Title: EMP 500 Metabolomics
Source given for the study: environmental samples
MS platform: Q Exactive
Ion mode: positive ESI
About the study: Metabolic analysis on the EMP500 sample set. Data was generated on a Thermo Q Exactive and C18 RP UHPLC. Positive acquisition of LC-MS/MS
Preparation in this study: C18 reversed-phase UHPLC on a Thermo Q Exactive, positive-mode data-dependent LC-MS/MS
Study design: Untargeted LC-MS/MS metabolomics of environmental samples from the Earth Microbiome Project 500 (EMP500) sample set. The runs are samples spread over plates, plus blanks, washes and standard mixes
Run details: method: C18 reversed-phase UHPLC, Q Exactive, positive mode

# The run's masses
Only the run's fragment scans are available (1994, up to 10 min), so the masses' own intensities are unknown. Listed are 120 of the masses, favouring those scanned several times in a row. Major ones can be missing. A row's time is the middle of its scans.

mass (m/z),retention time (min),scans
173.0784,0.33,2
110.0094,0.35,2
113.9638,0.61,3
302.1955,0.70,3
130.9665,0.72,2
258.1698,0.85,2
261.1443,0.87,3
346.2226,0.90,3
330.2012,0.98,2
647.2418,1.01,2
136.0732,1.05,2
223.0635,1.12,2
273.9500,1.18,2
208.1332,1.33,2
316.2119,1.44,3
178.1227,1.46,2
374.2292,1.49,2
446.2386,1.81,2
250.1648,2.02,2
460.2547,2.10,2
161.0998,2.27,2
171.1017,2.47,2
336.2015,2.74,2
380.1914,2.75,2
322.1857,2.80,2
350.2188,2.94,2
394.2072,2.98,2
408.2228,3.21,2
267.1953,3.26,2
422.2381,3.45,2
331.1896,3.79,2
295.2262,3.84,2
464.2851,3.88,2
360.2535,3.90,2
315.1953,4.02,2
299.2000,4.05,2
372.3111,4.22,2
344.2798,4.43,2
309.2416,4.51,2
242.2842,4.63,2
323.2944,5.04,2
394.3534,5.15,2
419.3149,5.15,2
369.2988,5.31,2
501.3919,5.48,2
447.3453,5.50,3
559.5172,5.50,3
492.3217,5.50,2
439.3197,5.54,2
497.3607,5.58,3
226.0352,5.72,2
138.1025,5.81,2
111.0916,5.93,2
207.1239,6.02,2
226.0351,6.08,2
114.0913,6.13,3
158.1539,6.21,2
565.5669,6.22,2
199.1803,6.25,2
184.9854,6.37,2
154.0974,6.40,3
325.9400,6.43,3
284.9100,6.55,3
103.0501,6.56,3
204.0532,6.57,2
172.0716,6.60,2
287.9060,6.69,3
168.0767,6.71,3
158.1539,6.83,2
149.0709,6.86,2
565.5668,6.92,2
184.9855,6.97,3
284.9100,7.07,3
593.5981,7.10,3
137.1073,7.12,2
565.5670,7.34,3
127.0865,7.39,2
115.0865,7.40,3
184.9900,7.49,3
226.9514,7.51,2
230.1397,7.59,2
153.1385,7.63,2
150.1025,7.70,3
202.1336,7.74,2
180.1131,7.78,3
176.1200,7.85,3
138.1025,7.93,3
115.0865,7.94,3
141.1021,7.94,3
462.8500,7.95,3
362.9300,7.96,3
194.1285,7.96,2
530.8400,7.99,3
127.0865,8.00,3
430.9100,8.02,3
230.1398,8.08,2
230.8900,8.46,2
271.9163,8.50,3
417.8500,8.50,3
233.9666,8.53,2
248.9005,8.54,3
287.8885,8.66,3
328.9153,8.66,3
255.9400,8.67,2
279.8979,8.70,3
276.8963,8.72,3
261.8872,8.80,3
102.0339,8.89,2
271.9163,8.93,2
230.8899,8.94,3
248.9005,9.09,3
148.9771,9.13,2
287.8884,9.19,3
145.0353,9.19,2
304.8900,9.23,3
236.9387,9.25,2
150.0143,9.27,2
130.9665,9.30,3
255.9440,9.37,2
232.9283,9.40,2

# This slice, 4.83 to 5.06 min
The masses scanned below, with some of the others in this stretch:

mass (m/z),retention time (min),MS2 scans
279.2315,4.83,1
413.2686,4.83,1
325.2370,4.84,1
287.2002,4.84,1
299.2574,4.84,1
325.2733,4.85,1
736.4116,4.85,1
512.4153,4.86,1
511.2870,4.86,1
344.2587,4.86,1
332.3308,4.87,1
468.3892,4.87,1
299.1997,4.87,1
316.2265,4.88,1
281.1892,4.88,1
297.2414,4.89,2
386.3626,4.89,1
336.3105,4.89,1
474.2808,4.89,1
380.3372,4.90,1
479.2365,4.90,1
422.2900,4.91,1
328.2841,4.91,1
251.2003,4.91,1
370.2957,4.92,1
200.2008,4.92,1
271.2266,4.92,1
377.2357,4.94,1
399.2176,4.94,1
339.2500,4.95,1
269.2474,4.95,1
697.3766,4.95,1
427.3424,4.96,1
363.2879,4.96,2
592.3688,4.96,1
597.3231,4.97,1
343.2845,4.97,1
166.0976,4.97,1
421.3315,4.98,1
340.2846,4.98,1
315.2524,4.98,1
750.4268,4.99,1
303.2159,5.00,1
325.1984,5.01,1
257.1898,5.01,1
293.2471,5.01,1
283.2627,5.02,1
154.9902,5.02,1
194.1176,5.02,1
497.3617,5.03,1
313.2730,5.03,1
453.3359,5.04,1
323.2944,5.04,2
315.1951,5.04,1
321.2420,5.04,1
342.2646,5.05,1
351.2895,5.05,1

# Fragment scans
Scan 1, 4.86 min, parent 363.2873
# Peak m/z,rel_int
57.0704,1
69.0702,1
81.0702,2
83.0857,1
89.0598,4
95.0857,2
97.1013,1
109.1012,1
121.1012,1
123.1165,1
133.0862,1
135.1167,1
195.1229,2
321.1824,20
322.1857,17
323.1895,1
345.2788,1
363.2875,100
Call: Tentative composition C23H39O3+. This scan alone may not settle the call.

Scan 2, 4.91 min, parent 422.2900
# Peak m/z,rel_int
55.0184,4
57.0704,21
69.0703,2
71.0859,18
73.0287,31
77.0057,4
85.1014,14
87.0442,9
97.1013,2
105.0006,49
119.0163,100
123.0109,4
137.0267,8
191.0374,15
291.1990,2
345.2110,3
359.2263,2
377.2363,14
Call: The ion is C24H40NO5+. This scan alone may not settle the call. Some main peaks are unassigned, so the spectrum may be mixed.

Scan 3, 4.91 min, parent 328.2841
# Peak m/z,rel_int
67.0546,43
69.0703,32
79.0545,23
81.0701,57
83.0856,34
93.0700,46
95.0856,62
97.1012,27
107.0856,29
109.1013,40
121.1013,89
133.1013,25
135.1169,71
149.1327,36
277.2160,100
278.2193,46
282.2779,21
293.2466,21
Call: The ion is C19H38NO3+.
Peaks: 293.2466 = C19H33O2+ loss of H2O + NH3; 282.2779 = C18H36NO+ loss of CH2O2; 149.1327 = C11H17+; 135.1169 = C10H15+; 133.1013 = C10H13+; 121.1013 = C9H13+; 109.1013 = C8H13+; 107.0856 = C8H11+; 97.1012 = C7H13+; 95.0856 = C7H11+; 93.0700 = C7H9+; 83.0856 = C6H11+; 81.0701 = C6H9+; 79.0545 = C6H7+; 69.0703 = C5H9+; 67.0546 = C5H7+

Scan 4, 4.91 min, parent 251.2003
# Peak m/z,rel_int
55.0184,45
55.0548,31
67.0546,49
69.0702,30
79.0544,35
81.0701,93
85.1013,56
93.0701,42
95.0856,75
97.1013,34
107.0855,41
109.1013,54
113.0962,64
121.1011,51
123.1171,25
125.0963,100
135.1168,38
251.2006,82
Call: The ion is C16H27O2+.
Peaks: 251.2006 = precursor; 135.1168 = C10H15+; 125.0963 = C8H13O+; 123.1171 = C9H15+; 121.1011 = C9H13+; 113.0962 = C7H13O+; 109.1013 = C8H13+; 107.0855 = C8H11+; 97.1013 = C7H13+; 95.0856 = C7H11+; 93.0701 = C7H9+; 85.1013 = C6H13+; 81.0701 = C6H9+; 79.0544 = C6H7+; 69.0702 = C5H9+; 67.0546 = C5H7+; 55.0548 = C4H7+; 55.0184 = C3H3O+

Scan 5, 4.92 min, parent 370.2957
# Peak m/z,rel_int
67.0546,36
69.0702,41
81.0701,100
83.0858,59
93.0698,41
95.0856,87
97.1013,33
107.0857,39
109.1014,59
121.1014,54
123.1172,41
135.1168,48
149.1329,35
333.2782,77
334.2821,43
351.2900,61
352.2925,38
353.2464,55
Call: Likely formula C21H36O4 ([M+NH4]+, ion C21H40NO4+).
Peaks: 149.1329 = C11H17+; 135.1168 = C10H15+; 123.1172 = C9H15+; 121.1014 = C9H13+; 109.1014 = C8H13+; 107.0857 = C8H11+; 97.1013 = C7H13+; 95.0856 = C7H11+; 93.0698 = C7H9+; 83.0858 = C6H11+; 81.0701 = C6H9+; 69.0702 = C5H9+; 67.0546 = C5H7+

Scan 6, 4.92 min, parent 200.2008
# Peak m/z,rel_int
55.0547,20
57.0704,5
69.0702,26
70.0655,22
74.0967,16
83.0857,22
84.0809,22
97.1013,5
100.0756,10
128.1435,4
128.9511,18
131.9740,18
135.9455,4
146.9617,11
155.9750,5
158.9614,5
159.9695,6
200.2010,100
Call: Likely formula C12H25NO ([M+H]+, ion C12H26NO+).
Peaks: 200.2010 = precursor; 128.1435 = C8H18N+ loss of C4H8O; 100.0756 = C5H10NO+; 97.1013 = C7H13+; 84.0809 = C5H10N+; 83.0857 = C6H11+; 74.0967 = C4H12N+; 70.0655 = C4H8N+; 69.0702 = C5H9+; 57.0704 = C4H9+; 55.0547 = C4H7+

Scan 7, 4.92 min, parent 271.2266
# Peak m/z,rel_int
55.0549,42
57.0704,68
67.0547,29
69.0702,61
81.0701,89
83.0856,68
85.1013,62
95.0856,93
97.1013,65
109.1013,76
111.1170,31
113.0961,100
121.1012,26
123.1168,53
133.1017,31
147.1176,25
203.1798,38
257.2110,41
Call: Likely formula C16H30O3 ([M+H]+, ion C16H31O3+). Class: Fatty Acyls.
Peaks: 257.2110 = C15H29O3+ loss of CH2; 203.1798 = C15H23+; 147.1176 = C11H15+; 133.1017 = C10H13+; 123.1168 = C9H15+; 121.1012 = C9H13+; 113.0961 = C7H13O+; 111.1170 = C8H15+; 109.1013 = C8H13+; 97.1013 = C7H13+; 95.0856 = C7H11+; 85.1013 = C6H13+; 83.0856 = C6H11+; 81.0701 = C6H9+; 69.0702 = C5H9+; 67.0547 = C5H7+; 57.0704 = C4H9+; 55.0549 = C4H7+

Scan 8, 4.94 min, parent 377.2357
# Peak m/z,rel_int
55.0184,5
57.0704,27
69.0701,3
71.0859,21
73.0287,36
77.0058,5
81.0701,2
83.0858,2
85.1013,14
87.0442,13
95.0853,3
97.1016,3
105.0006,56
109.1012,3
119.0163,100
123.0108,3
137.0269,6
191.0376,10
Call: Likely formula C19H36O5S ([M+H]+, ion C19H37O5S+).
Peaks: 191.0376 = C7H11O4S+; 137.0269 = C4H9O3S+; 119.0163 = C4H7O2S+; 105.0006 = C3H5O2S+; 87.0442 = C4H7O2+; 85.1013 = C6H13+; 77.0058 = C2H5OS+; 73.0287 = C3H5O2+; 71.0859 = C5H11+; 57.0704 = C4H9+; 55.0184 = C3H3O+

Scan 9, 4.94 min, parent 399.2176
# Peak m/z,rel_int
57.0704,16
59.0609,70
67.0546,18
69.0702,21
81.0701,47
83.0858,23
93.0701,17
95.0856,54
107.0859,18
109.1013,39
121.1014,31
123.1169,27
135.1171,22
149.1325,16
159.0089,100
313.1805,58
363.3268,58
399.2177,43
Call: Elutes with scan 8, and together they fit one molecule, C19H36O5S, as [M+H]+ there and [M+Na]+ here. The ion is then C19H36NaO5S+.
Peaks: 399.2177 = precursor; 313.1805 = C15H30NaO3S+ loss of C4H6O2; 159.0089 = C4H8NaO3S+; 149.1325 = C11H17+; 135.1171 = C10H15+; 123.1169 = C9H15+; 121.1014 = C9H13+; 109.1013 = C8H13+; 107.0859 = C8H11+; 95.0856 = C7H11+; 93.0701 = C7H9+; 83.0858 = C6H11+; 81.0701 = C6H9+; 69.0702 = C5H9+; 67.0546 = C5H7+; 57.0704 = C4H9+

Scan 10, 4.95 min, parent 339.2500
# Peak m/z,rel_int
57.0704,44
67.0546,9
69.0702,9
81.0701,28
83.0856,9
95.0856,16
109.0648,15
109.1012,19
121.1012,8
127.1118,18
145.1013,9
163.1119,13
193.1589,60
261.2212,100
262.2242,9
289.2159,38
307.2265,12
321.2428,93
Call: Tentative composition C18H36NaO4+. This ion alone may not settle the call.
Peaks: 307.2265 = C17H32NaO3+ loss of CH4O; 261.2212 = C18H29O+; 163.1119 = C11H15O+; 145.1013 = C11H13+; 127.1118 = C8H15O+; 121.1012 = C9H13+; 109.1012 = C8H13+; 109.0648 = C7H9O+; 95.0856 = C7H11+; 83.0856 = C6H11+; 81.0701 = C6H9+; 69.0702 = C5H9+; 67.0546 = C5H7+; 57.0704 = C4H9+

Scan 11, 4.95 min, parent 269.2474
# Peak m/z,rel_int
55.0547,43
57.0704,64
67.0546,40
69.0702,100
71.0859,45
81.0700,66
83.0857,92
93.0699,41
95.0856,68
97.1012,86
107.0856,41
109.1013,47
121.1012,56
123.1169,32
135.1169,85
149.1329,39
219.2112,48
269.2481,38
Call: The ion is C17H33O2+. Class: Fatty Acyls.
Peaks: 269.2481 = precursor; 219.2112 = C16H27+; 135.1169 = C10H15+; 123.1169 = C9H15+; 121.1012 = C9H13+; 109.1013 = C8H13+; 107.0856 = C8H11+; 97.1012 = C7H13+; 95.0856 = C7H11+; 93.0699 = C7H9+; 83.0857 = C6H11+; 81.0700 = C6H9+; 71.0859 = C5H11+; 69.0702 = C5H9+; 67.0546 = C5H7+; 57.0704 = C4H9+; 55.0547 = C4H7+
Possible structures for C17H34O3 [M+H-H2O]+ (probability): methyl 7-hydroxyhexadecanoate, CCCCCCCCCC(O)CCCCCC(=O)OC, p=0.07; methyl 10-hydroxyhexadecanoate, CCCCCCC(O)CCCCCCCCC(=O)OC, p=0.07; methyl 8-hydroxyhexadecanoate, CCCCCCCCC(O)CCCCCCC(=O)OC, p=0.06; methyl 6-hydroxyhexadecanoate, CCCCCCCCCCC(O)CCCCC(=O)OC, p=0.05; methyl 9-hydroxyhexadecanoate, CCCCCCCC(O)CCCCCCCC(=O)OC, p=0.03; something else, p=0.72

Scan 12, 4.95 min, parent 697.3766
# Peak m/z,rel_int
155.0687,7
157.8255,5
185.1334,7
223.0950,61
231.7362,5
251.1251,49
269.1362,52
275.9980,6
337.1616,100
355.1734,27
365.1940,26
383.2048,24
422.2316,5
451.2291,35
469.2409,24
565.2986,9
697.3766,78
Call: Likely formula C34H58O13 ([M+Na]+, ion C34H58NaO13+).
Peaks: 697.3766 = precursor; 565.2986 = C28H46NaO10+; 451.2291 = C22H36NaO8+; 337.1616 = C16H26NaO6+; 269.1362 = C12H22NaO5+; 251.1251 = C12H20NaO4+; 223.0950 = C10H16NaO4+; 185.1334 = C14H17+; 155.0687 = C6H12NaO3+
Possible structures for C34H58O13 [M+Na]+ (probability): CCC(C)C(O)C(=O)OC(C(=O)OC(C(=O)OC(C(=O)OC(C(=O)OC=CC(O)CO)C(C)CC)C(C)CC)C(C)CC)C(C)CC (in silico), p=0.19; something else, p=0.81

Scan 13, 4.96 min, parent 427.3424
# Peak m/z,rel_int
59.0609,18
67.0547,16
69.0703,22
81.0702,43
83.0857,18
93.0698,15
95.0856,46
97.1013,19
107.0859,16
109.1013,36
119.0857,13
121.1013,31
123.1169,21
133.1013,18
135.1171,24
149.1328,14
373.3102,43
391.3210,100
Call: Likely formula C25H46O5 ([M+H]+, ion C25H47O5+).
Peaks: 391.3210 = C25H43O3+ loss of 2 H2O; 373.3102 = C25H41O2+ loss of 3 H2O; 149.1328 = C11H17+; 135.1171 = C10H15+; 133.1013 = C10H13+; 123.1169 = C9H15+; 121.1013 = C9H13+; 119.0857 = C9H11+; 109.1013 = C8H13+; 107.0859 = C8H11+; 97.1013 = C7H13+; 95.0856 = C7H11+; 93.0698 = C7H9+; 83.0857 = C6H11+; 81.0702 = C6H9+; 69.0703 = C5H9+; 67.0547 = C5H7+

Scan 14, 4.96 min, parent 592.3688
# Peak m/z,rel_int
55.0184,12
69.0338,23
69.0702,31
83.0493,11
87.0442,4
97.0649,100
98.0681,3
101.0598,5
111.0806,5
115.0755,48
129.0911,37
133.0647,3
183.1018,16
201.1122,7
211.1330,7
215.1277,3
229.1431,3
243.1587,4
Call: Likely formula C29H50O11 ([M+NH4]+, ion C29H54NO11+).
Peaks: 211.1330 = C12H19O3+; 201.1122 = C10H17O4+; 183.1018 = C10H15O3+; 129.0911 = C7H13O2+; 115.0755 = C6H11O2+; 111.0806 = C7H11O+; 101.0598 = C5H9O2+; 97.0649 = C6H9O+; 83.0493 = C5H7O+; 69.0702 = C5H9+; 69.0338 = C4H5O+; 55.0184 = C3H3O+

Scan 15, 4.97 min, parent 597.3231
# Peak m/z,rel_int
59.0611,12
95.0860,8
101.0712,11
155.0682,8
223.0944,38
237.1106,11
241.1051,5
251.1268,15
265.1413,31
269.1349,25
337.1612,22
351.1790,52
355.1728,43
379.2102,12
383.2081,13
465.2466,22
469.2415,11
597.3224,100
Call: Appears at about the same time as scan 14, and the two masses fit one molecule, C29H50O11, as [M+NH4]+ there and [M+Na]+ here. The ion is then C29H50NaO11+.
Peaks: 597.3224 = precursor; 465.2466 = C23H38NaO8+; 383.2081 = C20H31O7+; 355.1728 = C16H28NaO7+; 337.1612 = C16H26NaO6+; 269.1349 = C12H22NaO5+; 265.1413 = C13H22NaO4+; 241.1051 = C10H18NaO5+; 237.1106 = C11H18NaO4+; 223.0944 = C10H16NaO4+; 155.0682 = C6H12NaO3+; 95.0860 = C7H11+

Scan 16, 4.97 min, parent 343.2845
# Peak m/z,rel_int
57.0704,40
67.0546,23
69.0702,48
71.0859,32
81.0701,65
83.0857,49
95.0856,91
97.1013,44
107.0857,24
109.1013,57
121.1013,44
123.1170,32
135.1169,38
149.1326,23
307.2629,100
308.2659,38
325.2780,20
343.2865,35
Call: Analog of 16-hydroxypalmitic acid (O=C(O)CCCCCCCCCCCCCCCO); mass difference +70.0419, +C4H6O. So [M+H]+ of C20H38O4. The link is tentative.
Peaks: 343.2865 = precursor; 307.2629 = C20H35O2+ loss of 2 H2O; 149.1326 = C11H17+; 135.1169 = C10H15+; 123.1170 = C9H15+; 121.1013 = C9H13+; 109.1013 = C8H13+; 107.0857 = C8H11+; 97.1013 = C7H13+; 95.0856 = C7H11+; 83.0857 = C6H11+; 81.0701 = C6H9+; 71.0859 = C5H11+; 69.0702 = C5H9+; 67.0546 = C5H7+; 57.0704 = C4H9+

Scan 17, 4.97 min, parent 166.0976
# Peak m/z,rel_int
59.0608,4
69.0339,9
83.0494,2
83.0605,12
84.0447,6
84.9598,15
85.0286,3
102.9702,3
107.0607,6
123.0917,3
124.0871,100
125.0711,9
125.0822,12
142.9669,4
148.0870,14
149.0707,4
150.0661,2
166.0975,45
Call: Likely formula C8H11N3O ([M+H]+, ion C8H12N3O+).
Peaks: 166.0975 = precursor; 148.0870 = C8H10N3+ loss of H2O; 125.0711 = C6H9N2O+ loss of C2H3N; 124.0871 = C6H10N3+ loss of C2H2O; 107.0607 = C6H7N2+ loss of C2H5NO; 84.0447 = C4H6NO+ loss of C4H6N2; 83.0605 = C4H7N2+ loss of C4H5NO; 69.0339 = C4H5O+ loss of C4H7N3
Possible structures for C8H11N3O [M+H]+ (probability): N-(2,5-dimethylpyrimidin-4-yl)acetamide, CC(=O)Nc1nc(C)ncc1C (in silico), p=0.09; CC(=O)Nc1cnc(C)nc1C (in silico), p=0.04; CC(=O)Nc1nc(C)cnc1C (in silico), p=0.04; something else, p=0.83

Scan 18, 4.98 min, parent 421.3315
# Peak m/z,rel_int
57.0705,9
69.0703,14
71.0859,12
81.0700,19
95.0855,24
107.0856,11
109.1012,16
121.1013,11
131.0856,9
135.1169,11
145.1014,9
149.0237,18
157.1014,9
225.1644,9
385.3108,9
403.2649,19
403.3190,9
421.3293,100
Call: Tentative composition C26H45O4+.
Peaks: 421.3293 = precursor; 403.3190 = C26H43O3+ loss of H2O; 385.3108 = C26H41O2+ loss of 2 H2O; 225.1644 = C17H21+; 157.1014 = C12H13+; 149.0237 = C8H5O3+; 145.1014 = C11H13+; 135.1169 = C10H15+; 131.0856 = C10H11+; 121.1013 = C9H13+; 109.1012 = C8H13+; 107.0856 = C8H11+; 95.0855 = C7H11+; 81.0700 = C6H9+; 71.0859 = C5H11+; 69.0703 = C5H9+; 57.0705 = C4H9+

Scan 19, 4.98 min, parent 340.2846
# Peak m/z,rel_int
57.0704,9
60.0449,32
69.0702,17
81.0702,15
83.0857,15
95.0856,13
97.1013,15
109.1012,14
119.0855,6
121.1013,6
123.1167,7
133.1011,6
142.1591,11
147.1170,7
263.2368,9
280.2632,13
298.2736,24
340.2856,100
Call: Likely formula C20H37NO3 ([M+H]+, ion C20H38NO3+).
Peaks: 340.2856 = precursor; 298.2736 = C18H36NO2+ loss of C2H2O; 280.2632 = C18H34NO+ loss of C2H4O2; 263.2368 = C18H31O+ loss of C2H7NO2; 147.1170 = C11H15+; 142.1591 = C9H20N+; 133.1011 = C10H13+; 123.1167 = C9H15+; 121.1013 = C9H13+; 119.0855 = C9H11+; 109.1012 = C8H13+; 97.1013 = C7H13+; 95.0856 = C7H11+; 83.0857 = C6H11+; 81.0702 = C6H9+; 69.0702 = C5H9+; 60.0449 = C2H6NO+; 57.0704 = C4H9+

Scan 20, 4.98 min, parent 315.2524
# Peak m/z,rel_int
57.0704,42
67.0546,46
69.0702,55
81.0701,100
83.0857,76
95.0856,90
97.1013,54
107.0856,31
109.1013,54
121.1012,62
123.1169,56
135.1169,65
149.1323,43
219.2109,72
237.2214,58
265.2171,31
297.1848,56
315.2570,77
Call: By mass alone: 123.1169 C9H15+, 109.1013 C8H13+, 107.0856 C8H11+, 97.1013 C7H13+, 95.0856 C7H11+, 83.0857 C6H11+, 81.0701 C6H9+, 69.0702 C5H9+, 67.0546 C5H7+, 57.0704 C4H9+.

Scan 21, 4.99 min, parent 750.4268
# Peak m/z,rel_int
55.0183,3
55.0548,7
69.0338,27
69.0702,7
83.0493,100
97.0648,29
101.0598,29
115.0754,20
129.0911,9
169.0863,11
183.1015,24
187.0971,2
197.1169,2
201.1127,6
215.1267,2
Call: Likely formula C36H60O15 ([M+NH4]+, ion C36H64NO15+). Class: Carboxylic acids and derivatives. This ion alone may not settle the call.
Peaks: 201.1127 = C10H17O4+; 183.1015 = C10H15O3+; 169.0863 = C9H13O3+; 129.0911 = C7H13O2+; 115.0754 = C6H11O2+; 101.0598 = C5H9O2+; 97.0648 = C6H9O+; 83.0493 = C5H7O+; 69.0702 = C5H9+; 69.0338 = C4H5O+; 55.0548 = C4H7+

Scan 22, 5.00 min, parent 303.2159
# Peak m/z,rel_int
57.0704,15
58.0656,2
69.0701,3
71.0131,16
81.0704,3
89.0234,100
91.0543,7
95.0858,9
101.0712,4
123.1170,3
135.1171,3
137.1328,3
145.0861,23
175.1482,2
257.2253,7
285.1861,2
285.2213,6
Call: [M+H]+ of C16H30O5; best candidate, uncertain: dibutyl 2-butoxybutanedioate, CCCCOC(=O)CC(OCCCC)C(=O)OCCCC.
Peaks: 145.0861 = C7H13O3+; 95.0858 = C7H11+; 91.0543 = C7H7+; 89.0234 = C3H5O3+; 71.0131 = C3H3O2+; 57.0704 = C4H9+
Possible structures for C16H30O5 [M+H]+ (probability): dibutyl 2-butoxybutanedioate, CCCCOC(=O)CC(OCCCC)C(=O)OCCCC, p=0.57; bis(2-methylpropyl) 2-(2-methylpropoxy)butanedioate, CC(C)COC(=O)CC(OCC(C)C)C(=O)OCC(C)C, p=0.09; something else, p=0.34

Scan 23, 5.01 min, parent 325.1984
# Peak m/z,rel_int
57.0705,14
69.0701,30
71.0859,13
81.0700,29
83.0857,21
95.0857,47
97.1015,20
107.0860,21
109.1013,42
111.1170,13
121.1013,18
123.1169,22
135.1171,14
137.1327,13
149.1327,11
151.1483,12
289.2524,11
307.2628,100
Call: Comes out with scan 22, and the two masses fit one molecule, C16H30O5, as [M+H]+ there and [M+Na]+ here. The ion is then C16H30NaO5+.
Peaks: 151.1483 = C11H19+; 149.1327 = C11H17+; 137.1327 = C10H17+; 135.1171 = C10H15+; 123.1169 = C9H15+; 121.1013 = C9H13+; 111.1170 = C8H15+; 109.1013 = C8H13+; 107.0860 = C8H11+; 97.1015 = C7H13+; 95.0857 = C7H11+; 83.0857 = C6H11+; 81.0700 = C6H9+; 71.0859 = C5H11+; 69.0701 = C5H9+; 57.0705 = C4H9+

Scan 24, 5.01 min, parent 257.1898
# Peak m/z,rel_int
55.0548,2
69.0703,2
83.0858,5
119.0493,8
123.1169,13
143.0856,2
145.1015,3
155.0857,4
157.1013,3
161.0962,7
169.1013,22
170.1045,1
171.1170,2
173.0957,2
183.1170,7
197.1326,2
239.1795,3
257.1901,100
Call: The ion is C18H25O+.
Peaks: 257.1901 = precursor; 239.1795 = C18H23+ loss of H2O; 197.1326 = C15H17+ loss of C3H8O; 183.1170 = C14H15+ loss of C4H10O; 173.0957 = C12H13O+ loss of C6H12; 171.1170 = C13H15+ loss of C5H10O; 169.1013 = C13H13+ loss of C5H12O; 161.0962 = C11H13O+ loss of C7H12; 157.1013 = C12H13+; 155.0857 = C12H11+; 145.1015 = C11H13+; 143.0856 = C11H11+; 123.1169 = C9H15+; 119.0493 = C8H7O+; 83.0858 = C6H11+; 69.0703 = C5H9+; 55.0548 = C4H7+

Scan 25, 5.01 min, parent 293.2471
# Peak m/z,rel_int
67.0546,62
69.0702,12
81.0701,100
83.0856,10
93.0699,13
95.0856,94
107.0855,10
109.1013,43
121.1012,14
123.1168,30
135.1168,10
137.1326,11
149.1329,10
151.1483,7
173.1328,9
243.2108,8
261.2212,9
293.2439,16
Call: A weak lead: FA 18:3 methyl ester, C19H32O2, [M+H]+.
Peaks: 261.2212 = C18H29O+ loss of CH4O; 243.2108 = C18H27+; 151.1483 = C11H19+; 149.1329 = C11H17+; 137.1326 = C10H17+; 135.1168 = C10H15+; 123.1168 = C9H15+; 121.1012 = C9H13+; 109.1013 = C8H13+; 107.0855 = C8H11+; 95.0856 = C7H11+; 93.0699 = C7H9+; 83.0856 = C6H11+; 81.0701 = C6H9+; 69.0702 = C5H9+; 67.0546 = C5H7+

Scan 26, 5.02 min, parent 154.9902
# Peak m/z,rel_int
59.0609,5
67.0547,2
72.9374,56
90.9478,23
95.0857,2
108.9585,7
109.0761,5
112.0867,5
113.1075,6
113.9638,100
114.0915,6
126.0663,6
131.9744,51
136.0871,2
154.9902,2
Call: Reads as inorganic or metal-containing ion.

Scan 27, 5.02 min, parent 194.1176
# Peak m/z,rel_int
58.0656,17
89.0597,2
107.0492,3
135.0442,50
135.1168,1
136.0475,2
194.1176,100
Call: Likely formula C11H16NO2 ([M]+, ion C11H16NO2+).
Peaks: 194.1176 = precursor; 135.0442 = C8H7O2+ loss of C3H9N; 107.0492 = C7H7O+ loss of C4H9NO; 58.0656 = C3H8N+
Possible structures for C11H16NO2 [M]+ (probability): (4-carboxyphenyl)methyl-trimethylazanium, C[N+](C)(C)Cc1ccc(C(=O)O)cc1, p=0.57; (3-carboxyphenyl)methyl-trimethylazanium, C[N+](C)(C)Cc1cccc(C(=O)O)c1, p=0.06; something else, p=0.37

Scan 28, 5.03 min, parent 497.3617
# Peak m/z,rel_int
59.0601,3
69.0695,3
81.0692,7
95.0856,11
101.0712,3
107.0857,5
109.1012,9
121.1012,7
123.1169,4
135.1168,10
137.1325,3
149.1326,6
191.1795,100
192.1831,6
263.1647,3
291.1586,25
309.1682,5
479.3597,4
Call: The ion is C32H49O4+.
Peaks: 291.1586 = C17H23O4+; 191.1795 = C14H23+; 149.1326 = C11H17+; 135.1168 = C10H15+; 121.1012 = C9H13+; 109.1012 = C8H13+; 107.0857 = C8H11+; 95.0856 = C7H11+; 81.0692 = C6H9+

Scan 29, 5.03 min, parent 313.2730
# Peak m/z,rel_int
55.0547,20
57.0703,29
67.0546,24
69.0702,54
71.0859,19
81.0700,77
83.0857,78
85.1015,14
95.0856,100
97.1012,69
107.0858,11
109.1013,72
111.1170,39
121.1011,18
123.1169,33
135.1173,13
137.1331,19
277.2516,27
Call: The ion is C19H37O3+.
Peaks: 277.2516 = C19H33O+ loss of 2 H2O; 137.1331 = C10H17+; 135.1173 = C10H15+; 123.1169 = C9H15+; 121.1011 = C9H13+; 111.1170 = C8H15+; 109.1013 = C8H13+; 107.0858 = C8H11+; 97.1012 = C7H13+; 95.0856 = C7H11+; 85.1015 = C6H13+; 83.0857 = C6H11+; 81.0700 = C6H9+; 71.0859 = C5H11+; 69.0702 = C5H9+; 67.0546 = C5H7+; 57.0703 = C4H9+; 55.0547 = C4H7+

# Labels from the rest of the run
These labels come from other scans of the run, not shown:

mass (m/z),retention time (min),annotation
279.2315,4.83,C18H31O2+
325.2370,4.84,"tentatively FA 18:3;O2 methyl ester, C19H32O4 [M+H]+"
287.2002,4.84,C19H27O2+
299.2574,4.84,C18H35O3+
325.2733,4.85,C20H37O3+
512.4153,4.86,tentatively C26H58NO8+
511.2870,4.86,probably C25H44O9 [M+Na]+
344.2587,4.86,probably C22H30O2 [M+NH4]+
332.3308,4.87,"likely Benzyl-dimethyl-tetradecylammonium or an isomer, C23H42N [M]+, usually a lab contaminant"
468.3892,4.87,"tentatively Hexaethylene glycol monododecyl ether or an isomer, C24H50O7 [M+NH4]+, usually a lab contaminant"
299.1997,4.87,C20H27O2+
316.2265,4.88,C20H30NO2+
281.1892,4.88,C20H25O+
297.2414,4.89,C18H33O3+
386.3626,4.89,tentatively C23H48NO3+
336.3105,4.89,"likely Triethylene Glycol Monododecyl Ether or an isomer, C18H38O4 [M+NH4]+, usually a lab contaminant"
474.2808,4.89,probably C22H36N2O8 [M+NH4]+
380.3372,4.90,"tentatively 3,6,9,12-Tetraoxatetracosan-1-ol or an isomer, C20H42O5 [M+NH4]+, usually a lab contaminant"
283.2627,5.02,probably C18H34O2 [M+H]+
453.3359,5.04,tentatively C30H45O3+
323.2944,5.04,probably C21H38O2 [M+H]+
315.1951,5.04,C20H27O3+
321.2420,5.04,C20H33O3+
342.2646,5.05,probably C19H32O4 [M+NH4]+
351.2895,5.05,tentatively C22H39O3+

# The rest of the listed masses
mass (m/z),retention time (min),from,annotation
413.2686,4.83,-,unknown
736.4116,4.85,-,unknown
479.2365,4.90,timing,probably [M+Na]+ of the molecule that gives 474.2808 (C22H36N2O8)
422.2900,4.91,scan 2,probably C24H40NO5+ (the spectrum may be mixed)
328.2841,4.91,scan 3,C19H38NO3+
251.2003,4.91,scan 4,C16H27O2+
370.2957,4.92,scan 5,probably C21H36O4 [M+NH4]+
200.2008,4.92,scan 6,probably C12H25NO [M+H]+
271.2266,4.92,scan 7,probably C16H30O3 [M+H]+
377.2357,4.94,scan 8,probably C19H36O5S [M+H]+
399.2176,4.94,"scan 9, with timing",probably [M+Na]+ of the molecule that gives 377.2357 (C19H36O5S)
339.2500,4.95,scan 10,tentatively C18H36NaO4+
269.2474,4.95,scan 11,C17H33O2+
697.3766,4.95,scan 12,probably C34H58O13 [M+Na]+
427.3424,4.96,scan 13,probably C25H46O5 [M+H]+
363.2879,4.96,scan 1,tentatively C23H39O3+
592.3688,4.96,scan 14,probably C29H50O11 [M+NH4]+
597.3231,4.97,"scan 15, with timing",probably [M+Na]+ of the molecule that gives 592.3688 (C29H50O11)
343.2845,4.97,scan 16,probably C20H38O4 [M+H]+
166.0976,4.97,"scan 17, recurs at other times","probably C8H11N3O [M+H]+ (perhaps background, or a peak's tail)"
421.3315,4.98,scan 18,tentatively C26H45O4+
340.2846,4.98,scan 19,probably C20H37NO3 [M+H]+
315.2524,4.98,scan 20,unknown
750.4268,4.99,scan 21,probably C36H60O15 [M+NH4]+
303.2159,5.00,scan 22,"tentatively dibutyl 2-butoxybutanedioate, C16H30O5 [M+H]+, usually a lab contaminant"
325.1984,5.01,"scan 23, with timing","probably [M+Na]+ of the molecule that gives 303.2159 (tentatively dibutyl 2-butoxybutanedioate), usually a lab contaminant"
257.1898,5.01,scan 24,C18H25O+
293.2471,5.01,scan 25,"tentatively FA 18:3 methyl ester, C19H32O2 [M+H]+"
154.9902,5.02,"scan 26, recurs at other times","probably an inorganic or metal-containing ion (perhaps background, or a peak's tail)"
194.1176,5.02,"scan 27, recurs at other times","probably C11H16NO2 [M]+ (perhaps background, or a peak's tail)"
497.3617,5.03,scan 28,C32H49O4+
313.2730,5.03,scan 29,C19H37O3+

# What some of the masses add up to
- At 4.89 min, 2 masses probably come from one molecule, C22H36N2O8: 474.2808 [M+NH4]+ and 479.2365 [M+Na]+.
- At 4.94 min, 2 masses probably come from one molecule, C19H36O5S: 377.2357 [M+H]+ and 399.2176 [M+Na]+.
- At 4.96 min, 2 masses probably come from one molecule, C29H50O11: 592.3688 [M+NH4]+ and 597.3231 [M+Na]+.
- At 5.00 min, 2 masses probably come from one molecule, tentatively dibutyl 2-butoxybutanedioate (C16H30O5), usually a lab contaminant: 303.2159 [M+H]+ and 325.1984 [M+Na]+.